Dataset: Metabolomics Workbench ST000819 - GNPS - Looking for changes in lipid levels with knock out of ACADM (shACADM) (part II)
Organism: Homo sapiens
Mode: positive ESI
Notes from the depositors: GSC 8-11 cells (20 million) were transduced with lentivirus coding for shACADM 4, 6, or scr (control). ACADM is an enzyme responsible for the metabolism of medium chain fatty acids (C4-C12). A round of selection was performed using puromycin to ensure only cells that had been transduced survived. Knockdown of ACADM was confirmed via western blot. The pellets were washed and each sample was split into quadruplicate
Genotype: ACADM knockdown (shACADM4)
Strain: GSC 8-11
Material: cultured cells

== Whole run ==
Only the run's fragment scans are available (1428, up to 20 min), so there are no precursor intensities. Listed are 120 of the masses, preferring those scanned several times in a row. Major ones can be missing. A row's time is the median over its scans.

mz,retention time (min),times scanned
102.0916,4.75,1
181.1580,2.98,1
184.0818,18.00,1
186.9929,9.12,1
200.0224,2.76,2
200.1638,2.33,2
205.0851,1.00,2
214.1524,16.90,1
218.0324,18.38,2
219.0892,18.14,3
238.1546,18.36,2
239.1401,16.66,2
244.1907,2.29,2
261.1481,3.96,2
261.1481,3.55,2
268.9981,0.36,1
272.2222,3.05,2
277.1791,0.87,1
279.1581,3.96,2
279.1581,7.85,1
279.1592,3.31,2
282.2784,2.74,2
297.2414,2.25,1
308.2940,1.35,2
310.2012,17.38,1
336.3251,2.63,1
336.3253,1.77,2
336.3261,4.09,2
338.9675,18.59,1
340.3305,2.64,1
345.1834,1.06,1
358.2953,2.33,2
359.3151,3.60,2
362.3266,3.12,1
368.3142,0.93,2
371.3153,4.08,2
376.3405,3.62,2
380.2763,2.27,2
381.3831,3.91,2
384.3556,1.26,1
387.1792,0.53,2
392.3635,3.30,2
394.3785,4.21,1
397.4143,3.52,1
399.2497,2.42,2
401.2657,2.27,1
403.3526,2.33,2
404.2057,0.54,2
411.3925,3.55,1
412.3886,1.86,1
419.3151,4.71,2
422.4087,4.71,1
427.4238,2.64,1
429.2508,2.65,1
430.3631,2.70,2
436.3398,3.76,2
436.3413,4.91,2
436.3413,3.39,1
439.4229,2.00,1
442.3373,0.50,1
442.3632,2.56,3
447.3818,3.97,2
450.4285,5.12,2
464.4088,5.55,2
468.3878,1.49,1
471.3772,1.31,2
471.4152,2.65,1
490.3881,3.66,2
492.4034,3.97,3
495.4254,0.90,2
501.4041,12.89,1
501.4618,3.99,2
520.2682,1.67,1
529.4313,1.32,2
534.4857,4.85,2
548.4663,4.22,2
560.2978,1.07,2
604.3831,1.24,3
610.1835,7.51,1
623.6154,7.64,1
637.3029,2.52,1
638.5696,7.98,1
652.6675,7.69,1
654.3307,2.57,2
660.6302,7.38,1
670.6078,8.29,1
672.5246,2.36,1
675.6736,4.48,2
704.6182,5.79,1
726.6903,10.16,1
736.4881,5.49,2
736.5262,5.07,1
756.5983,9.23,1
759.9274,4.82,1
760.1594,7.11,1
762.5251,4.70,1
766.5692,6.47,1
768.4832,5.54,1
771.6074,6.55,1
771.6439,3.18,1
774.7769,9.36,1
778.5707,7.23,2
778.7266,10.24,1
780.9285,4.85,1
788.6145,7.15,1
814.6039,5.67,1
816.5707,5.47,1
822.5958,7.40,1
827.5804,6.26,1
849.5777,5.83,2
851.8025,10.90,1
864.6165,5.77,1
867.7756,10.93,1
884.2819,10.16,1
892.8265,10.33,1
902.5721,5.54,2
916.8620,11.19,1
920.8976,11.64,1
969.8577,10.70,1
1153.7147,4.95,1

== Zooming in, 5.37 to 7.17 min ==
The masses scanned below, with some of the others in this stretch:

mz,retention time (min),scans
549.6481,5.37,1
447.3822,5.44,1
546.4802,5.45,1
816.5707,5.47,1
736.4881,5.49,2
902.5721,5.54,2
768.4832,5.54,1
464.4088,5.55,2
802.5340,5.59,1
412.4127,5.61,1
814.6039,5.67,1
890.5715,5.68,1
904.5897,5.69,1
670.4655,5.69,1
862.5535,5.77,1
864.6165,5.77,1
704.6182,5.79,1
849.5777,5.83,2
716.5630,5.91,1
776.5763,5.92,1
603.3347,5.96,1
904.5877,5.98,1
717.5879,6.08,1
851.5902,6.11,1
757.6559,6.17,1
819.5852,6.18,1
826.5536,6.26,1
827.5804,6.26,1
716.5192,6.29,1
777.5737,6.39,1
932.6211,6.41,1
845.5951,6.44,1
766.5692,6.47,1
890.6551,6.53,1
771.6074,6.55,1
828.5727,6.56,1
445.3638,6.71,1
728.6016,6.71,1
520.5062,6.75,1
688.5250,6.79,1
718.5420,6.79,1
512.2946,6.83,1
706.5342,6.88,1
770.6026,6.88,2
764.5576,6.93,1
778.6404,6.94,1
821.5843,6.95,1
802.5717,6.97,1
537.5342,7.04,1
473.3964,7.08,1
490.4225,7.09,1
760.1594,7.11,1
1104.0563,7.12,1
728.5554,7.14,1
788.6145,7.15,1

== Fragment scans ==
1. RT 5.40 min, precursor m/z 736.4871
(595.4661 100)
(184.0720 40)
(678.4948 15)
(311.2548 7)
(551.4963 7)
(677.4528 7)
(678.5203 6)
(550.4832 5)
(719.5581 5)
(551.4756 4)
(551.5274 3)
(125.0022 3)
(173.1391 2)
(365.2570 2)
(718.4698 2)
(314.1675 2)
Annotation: Composition C41H71NO8P+; not identified further.

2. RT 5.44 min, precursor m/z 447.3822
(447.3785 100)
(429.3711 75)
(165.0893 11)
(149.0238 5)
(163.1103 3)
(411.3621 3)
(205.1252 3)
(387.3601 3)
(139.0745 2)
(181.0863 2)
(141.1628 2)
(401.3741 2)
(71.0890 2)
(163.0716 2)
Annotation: Losses from the precursor: H2O to 429.3711. Candidate ion formulas, none certain: C29H51O3+ 0.95. The first would be C29H50O3 as [M+H]+.

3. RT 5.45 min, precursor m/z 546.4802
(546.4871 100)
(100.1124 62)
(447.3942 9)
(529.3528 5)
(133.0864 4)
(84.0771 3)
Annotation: By mass alone: 133.0864 C6H13O3+, 100.1124 C6H14N+.

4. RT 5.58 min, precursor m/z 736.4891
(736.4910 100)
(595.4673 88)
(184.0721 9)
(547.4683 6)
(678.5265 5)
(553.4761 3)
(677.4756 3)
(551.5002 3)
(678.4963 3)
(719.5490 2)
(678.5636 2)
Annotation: Composition C41H71NO8P+; not identified further.

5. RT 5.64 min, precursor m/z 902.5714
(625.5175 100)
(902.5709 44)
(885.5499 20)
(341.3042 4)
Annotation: Ion formula probably C45H86NNaO13P+. This ion alone may not settle the call.
Peaks:
- 902.5709: C45H86NNaO13P+ precursor
- 885.5499: C45H83NaO13P+ loss of NH3

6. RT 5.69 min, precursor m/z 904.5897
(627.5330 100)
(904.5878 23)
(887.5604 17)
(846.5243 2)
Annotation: Likely the lipid PI 38:4 (C47H83O13P, [M+NH4]+).
Peaks:
- 904.5878: C47H87NO13P+ precursor
- 887.5604: C47H84O13P+ loss of NH3
- 627.5330: C41H71O4+

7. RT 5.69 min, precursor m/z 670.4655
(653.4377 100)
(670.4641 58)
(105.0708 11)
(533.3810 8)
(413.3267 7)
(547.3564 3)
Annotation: Tentatively CCCCCCCCCCCCCCCCCC(=O)OCC(O)C1OC(c2ccc(C)cc2)OC2COC(c3ccc(C)cc3)OC21 or a related isomer (C40H60O7, [M+NH4]+).
Peaks:
- 670.4641: C40H64NO7+ precursor
- 653.4377: C40H61O7+ loss of NH3
- 533.3810: C32H53O6+
- 413.3267: C24H45O5+
- 105.0708: C8H9+

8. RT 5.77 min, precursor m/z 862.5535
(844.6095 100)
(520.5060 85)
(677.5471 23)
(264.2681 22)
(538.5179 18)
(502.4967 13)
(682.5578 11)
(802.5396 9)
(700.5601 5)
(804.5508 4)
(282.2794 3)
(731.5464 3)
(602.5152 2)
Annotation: Composition C48H81NO10P+; not identified further. Class: Glycerophospholipids.
Peaks:
- 802.5396: C46H77NO8P+ loss of C2H4O2
- 538.5179: C34H68NO3+
- 520.5060: C34H66NO2+
- 502.4967: C34H64NO+
- 264.2681: C18H34N+

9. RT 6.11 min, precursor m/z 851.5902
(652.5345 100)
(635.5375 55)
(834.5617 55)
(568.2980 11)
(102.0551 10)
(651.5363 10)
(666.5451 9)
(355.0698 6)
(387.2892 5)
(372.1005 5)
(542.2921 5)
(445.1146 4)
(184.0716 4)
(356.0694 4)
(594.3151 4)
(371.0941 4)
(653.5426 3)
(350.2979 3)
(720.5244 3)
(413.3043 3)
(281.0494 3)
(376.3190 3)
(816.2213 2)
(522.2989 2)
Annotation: Losses from the precursor: NH3 to 834.5617. By mass alone: 102.0551 C4H8NO2+.

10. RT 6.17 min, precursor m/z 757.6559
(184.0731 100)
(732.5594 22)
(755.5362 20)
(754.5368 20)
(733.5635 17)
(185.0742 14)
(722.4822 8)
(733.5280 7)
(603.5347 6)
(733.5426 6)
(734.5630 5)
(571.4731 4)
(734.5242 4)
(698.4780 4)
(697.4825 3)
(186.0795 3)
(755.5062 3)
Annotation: Likely the lipid SM 39:0;O2 (C44H91N2O6P, [M+H-H2O]+).
Peaks:
- 184.0731: C5H15NO4P+

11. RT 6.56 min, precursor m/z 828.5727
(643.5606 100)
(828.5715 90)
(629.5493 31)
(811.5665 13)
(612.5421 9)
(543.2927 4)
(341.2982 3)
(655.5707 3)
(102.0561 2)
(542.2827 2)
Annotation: phosphatidylserine; PS 39:3; C45H82NO10P; [M+H]+.
Peaks:
- 828.5715: C45H83NO10P+ precursor
- 811.5665: C45H82NO9P+•
- 629.5493: C41H73O4+

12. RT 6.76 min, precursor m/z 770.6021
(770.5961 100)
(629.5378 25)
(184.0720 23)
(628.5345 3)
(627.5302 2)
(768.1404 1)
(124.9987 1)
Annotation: [M+H]+ of PC O-36:3, C44H84NO7P (rule-based lipid annotation).
Peaks:
- 770.5961: C44H85NO7P+ precursor
- 627.5302: C41H71O4+
- 184.0720: C5H15NO4P+

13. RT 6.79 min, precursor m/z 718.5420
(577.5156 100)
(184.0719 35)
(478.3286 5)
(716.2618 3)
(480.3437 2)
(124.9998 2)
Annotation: Ion formula probably C39H77NO8P+. Class: Glycerophospholipids.
Peaks:
- 577.5156: C37H69O4+
- 478.3286: C24H49NO6P+
- 184.0719: C5H15NO4P+

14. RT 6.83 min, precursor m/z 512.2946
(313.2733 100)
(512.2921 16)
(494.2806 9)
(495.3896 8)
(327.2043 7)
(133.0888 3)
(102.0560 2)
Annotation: Composition C23H47NO9P+; not identified further.
Peaks:
- 512.2921: C23H47NO9P+ precursor
- 313.2733: C19H37O3+

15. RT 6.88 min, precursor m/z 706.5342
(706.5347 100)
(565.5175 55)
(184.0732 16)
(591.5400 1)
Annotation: Composition C38H77NO8P+; not identified further. Class: Glycerophospholipids.
Peaks:
- 706.5347: C38H77NO8P+ precursor
- 565.5175: C36H69O4+
- 184.0732: C5H15NO4P+

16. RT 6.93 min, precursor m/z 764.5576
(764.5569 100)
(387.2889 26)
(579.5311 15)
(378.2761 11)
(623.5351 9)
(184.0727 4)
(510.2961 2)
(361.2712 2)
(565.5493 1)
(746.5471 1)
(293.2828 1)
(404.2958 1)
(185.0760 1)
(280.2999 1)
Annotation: Composition C44H79NO7P+; not identified further. Class: Glycerophospholipids.
Peaks:
- 764.5569: C44H79NO7P+ precursor
- 746.5471: C44H77NO6P+ loss of H2O
- 579.5311: C37H71O4+
- 510.2961: C27H45NO6P+
- 387.2889: C25H39O3+
- 361.2712: C23H37O3+
- 184.0727: C5H15NO4P+

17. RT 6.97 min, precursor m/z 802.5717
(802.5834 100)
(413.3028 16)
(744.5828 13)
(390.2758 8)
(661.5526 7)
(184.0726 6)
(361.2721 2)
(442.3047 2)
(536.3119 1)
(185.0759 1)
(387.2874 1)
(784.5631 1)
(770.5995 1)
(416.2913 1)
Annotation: Composition C47H81NO7P+; not identified further. Class: Glycerophospholipids.
Peaks:
- 784.5631: C47H79NO6P+ loss of H2O
- 744.5828: C46H81O5P+•
- 536.3119: C29H47NO6P+
- 390.2758: C20H41NO4P+
- 387.2874: C25H39O3+
- 361.2721: C23H37O3+
- 184.0726: C5H15NO4P+

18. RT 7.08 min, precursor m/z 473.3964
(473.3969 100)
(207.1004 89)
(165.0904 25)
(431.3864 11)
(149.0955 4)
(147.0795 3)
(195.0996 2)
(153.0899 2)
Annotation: C31H52O3, seen as [M+H]+. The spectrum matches alpha-TOCHOPHERYL ACETATE, c12c(C)c(C)c(OC(C)=O)c(C)c1CCC(C)(CCCC(C)CCCC(C)CCCC(C)C)O2 (MSI level 2). Branching and double-bond position are not determined by this spectrum. Belongs to Prenol lipids.
Peaks:
- 473.3969: C31H53O3+ precursor
- 431.3864: C29H51O2+ loss of C2H2O
- 207.1004: C12H15O3+
- 165.0904: C10H13O2+
- 153.0899: C9H13O2+
- 149.0955: C10H13O+
- 147.0795: C10H11O+

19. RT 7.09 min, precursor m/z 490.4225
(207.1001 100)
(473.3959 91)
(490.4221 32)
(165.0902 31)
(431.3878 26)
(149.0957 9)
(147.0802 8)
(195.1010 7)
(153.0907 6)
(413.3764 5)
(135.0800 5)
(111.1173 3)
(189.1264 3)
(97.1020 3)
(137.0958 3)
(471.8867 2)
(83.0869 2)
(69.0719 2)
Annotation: Comes out with scan 18, and together they fit one molecule, C31H52O3, as [M+H]+ there and [M+NH4]+ here. Formula C31H52O3, ion [M+NH4]+. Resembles alpha-TOCHOPHERYL ACETATE (CC(=O)Oc1c(C)c(C)c2c(c1C)CCC(C)(CCCC(C)CCCC(C)CCCC(C)C)O2) but not peak for peak; possibly an isomer. Branching and double-bond position are not determined by this spectrum. Class: Prenol lipids.
Peaks:
- 490.4221: C31H56NO3+ precursor
- 431.3878: C29H51O2+ loss of C2H5NO
- 207.1001: C12H15O3+
- 195.1010: C11H15O3+
- 189.1264: C13H17O+
- 165.0902: C10H13O2+
- 153.0907: C9H13O2+
- 149.0957: C10H13O+
- 147.0802: C10H11O+
- 135.0800: C9H11O+
- 111.1173: C8H15+
- 97.1020: C7H13+

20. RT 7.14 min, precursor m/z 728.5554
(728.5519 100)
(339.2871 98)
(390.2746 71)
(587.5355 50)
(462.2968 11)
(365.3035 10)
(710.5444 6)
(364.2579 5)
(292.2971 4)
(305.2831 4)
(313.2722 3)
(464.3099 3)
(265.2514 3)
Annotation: Level 3: C41H78NO7P | [M+H]+ | PE O-36:3 or isomer.
Peaks:
- 728.5519: C41H79NO7P+ precursor
- 710.5444: C41H77NO6P+ loss of H2O
- 587.5355: C39H71O3+
- 464.3099: C23H47NO6P+
- 462.2968: C23H45NO6P+
- 390.2746: C20H41NO4P+
- 339.2871: C21H39O3+
- 305.2831: C21H37O+
- 265.2514: C18H33O+

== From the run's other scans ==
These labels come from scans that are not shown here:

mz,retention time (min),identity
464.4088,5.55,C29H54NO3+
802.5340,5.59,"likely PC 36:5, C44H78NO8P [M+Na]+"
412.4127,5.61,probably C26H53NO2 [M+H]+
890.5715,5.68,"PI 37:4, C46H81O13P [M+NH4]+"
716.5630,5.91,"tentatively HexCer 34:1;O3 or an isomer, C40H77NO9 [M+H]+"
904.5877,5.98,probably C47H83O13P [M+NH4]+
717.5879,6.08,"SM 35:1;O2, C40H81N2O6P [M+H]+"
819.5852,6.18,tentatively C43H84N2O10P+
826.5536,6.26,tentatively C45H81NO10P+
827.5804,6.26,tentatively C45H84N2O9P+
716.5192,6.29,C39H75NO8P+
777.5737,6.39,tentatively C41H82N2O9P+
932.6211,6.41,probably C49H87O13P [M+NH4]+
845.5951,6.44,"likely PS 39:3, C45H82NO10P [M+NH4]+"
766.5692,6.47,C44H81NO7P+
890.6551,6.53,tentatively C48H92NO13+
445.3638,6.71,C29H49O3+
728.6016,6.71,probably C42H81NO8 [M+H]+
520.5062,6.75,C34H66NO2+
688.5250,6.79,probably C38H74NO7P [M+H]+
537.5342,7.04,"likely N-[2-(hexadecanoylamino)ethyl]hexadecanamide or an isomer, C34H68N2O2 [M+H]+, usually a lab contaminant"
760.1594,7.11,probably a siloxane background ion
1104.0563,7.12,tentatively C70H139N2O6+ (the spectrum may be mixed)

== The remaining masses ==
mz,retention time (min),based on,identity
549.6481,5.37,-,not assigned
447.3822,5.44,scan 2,not assigned
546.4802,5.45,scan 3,not assigned
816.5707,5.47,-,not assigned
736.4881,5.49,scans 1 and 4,probably C41H71NO8P+
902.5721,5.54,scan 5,tentatively C45H86NNaO13P+
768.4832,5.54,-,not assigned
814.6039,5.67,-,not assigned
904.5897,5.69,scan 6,"likely PI 38:4, C47H83O13P [M+NH4]+"
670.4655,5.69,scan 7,"tentatively CCCCCCCCCCCCCCCCCC(=O)OCC(O)C1OC(c2ccc(C)cc2)OC2COC(c3ccc(C)cc3)OC21 or an isomer, C40H60O7 [M+NH4]+, usually a lab contaminant"
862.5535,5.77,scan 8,C48H81NO10P+
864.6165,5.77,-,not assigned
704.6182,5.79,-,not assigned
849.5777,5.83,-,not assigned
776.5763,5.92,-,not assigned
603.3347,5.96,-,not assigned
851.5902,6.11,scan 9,not assigned
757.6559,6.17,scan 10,"likely SM 39:0;O2, C44H91N2O6P [M+H-H2O]+"
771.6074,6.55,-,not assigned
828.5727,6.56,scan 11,"PS 39:3, C45H82NO10P [M+H]+"
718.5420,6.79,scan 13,tentatively C39H77NO8P+
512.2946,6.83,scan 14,C23H47NO9P+
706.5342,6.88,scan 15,C38H77NO8P+
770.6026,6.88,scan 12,"PC O-36:3, C44H84NO7P [M+H]+"
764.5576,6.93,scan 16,C44H79NO7P+
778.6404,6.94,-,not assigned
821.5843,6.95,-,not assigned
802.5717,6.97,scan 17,C47H81NO7P+
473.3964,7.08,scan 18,"putatively alpha-TOCHOPHERYL ACETATE or an isomer, C31H52O3 [M+H]+"
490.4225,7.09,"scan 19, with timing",probably [M+NH4]+ of the molecule that gives 473.3964 (putatively alpha-TOCHOPHERYL ACETATE or an isomer)
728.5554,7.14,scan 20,"tentatively PE O-36:3 or an isomer, C41H78NO7P [M+H]+"
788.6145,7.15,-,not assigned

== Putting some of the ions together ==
- At 7.08 min, 2 masses probably come from one molecule, putatively alpha-TOCHOPHERYL ACETATE or an isomer (C31H52O3): 473.3964 [M+H]+ and 490.4225 [M+NH4]+.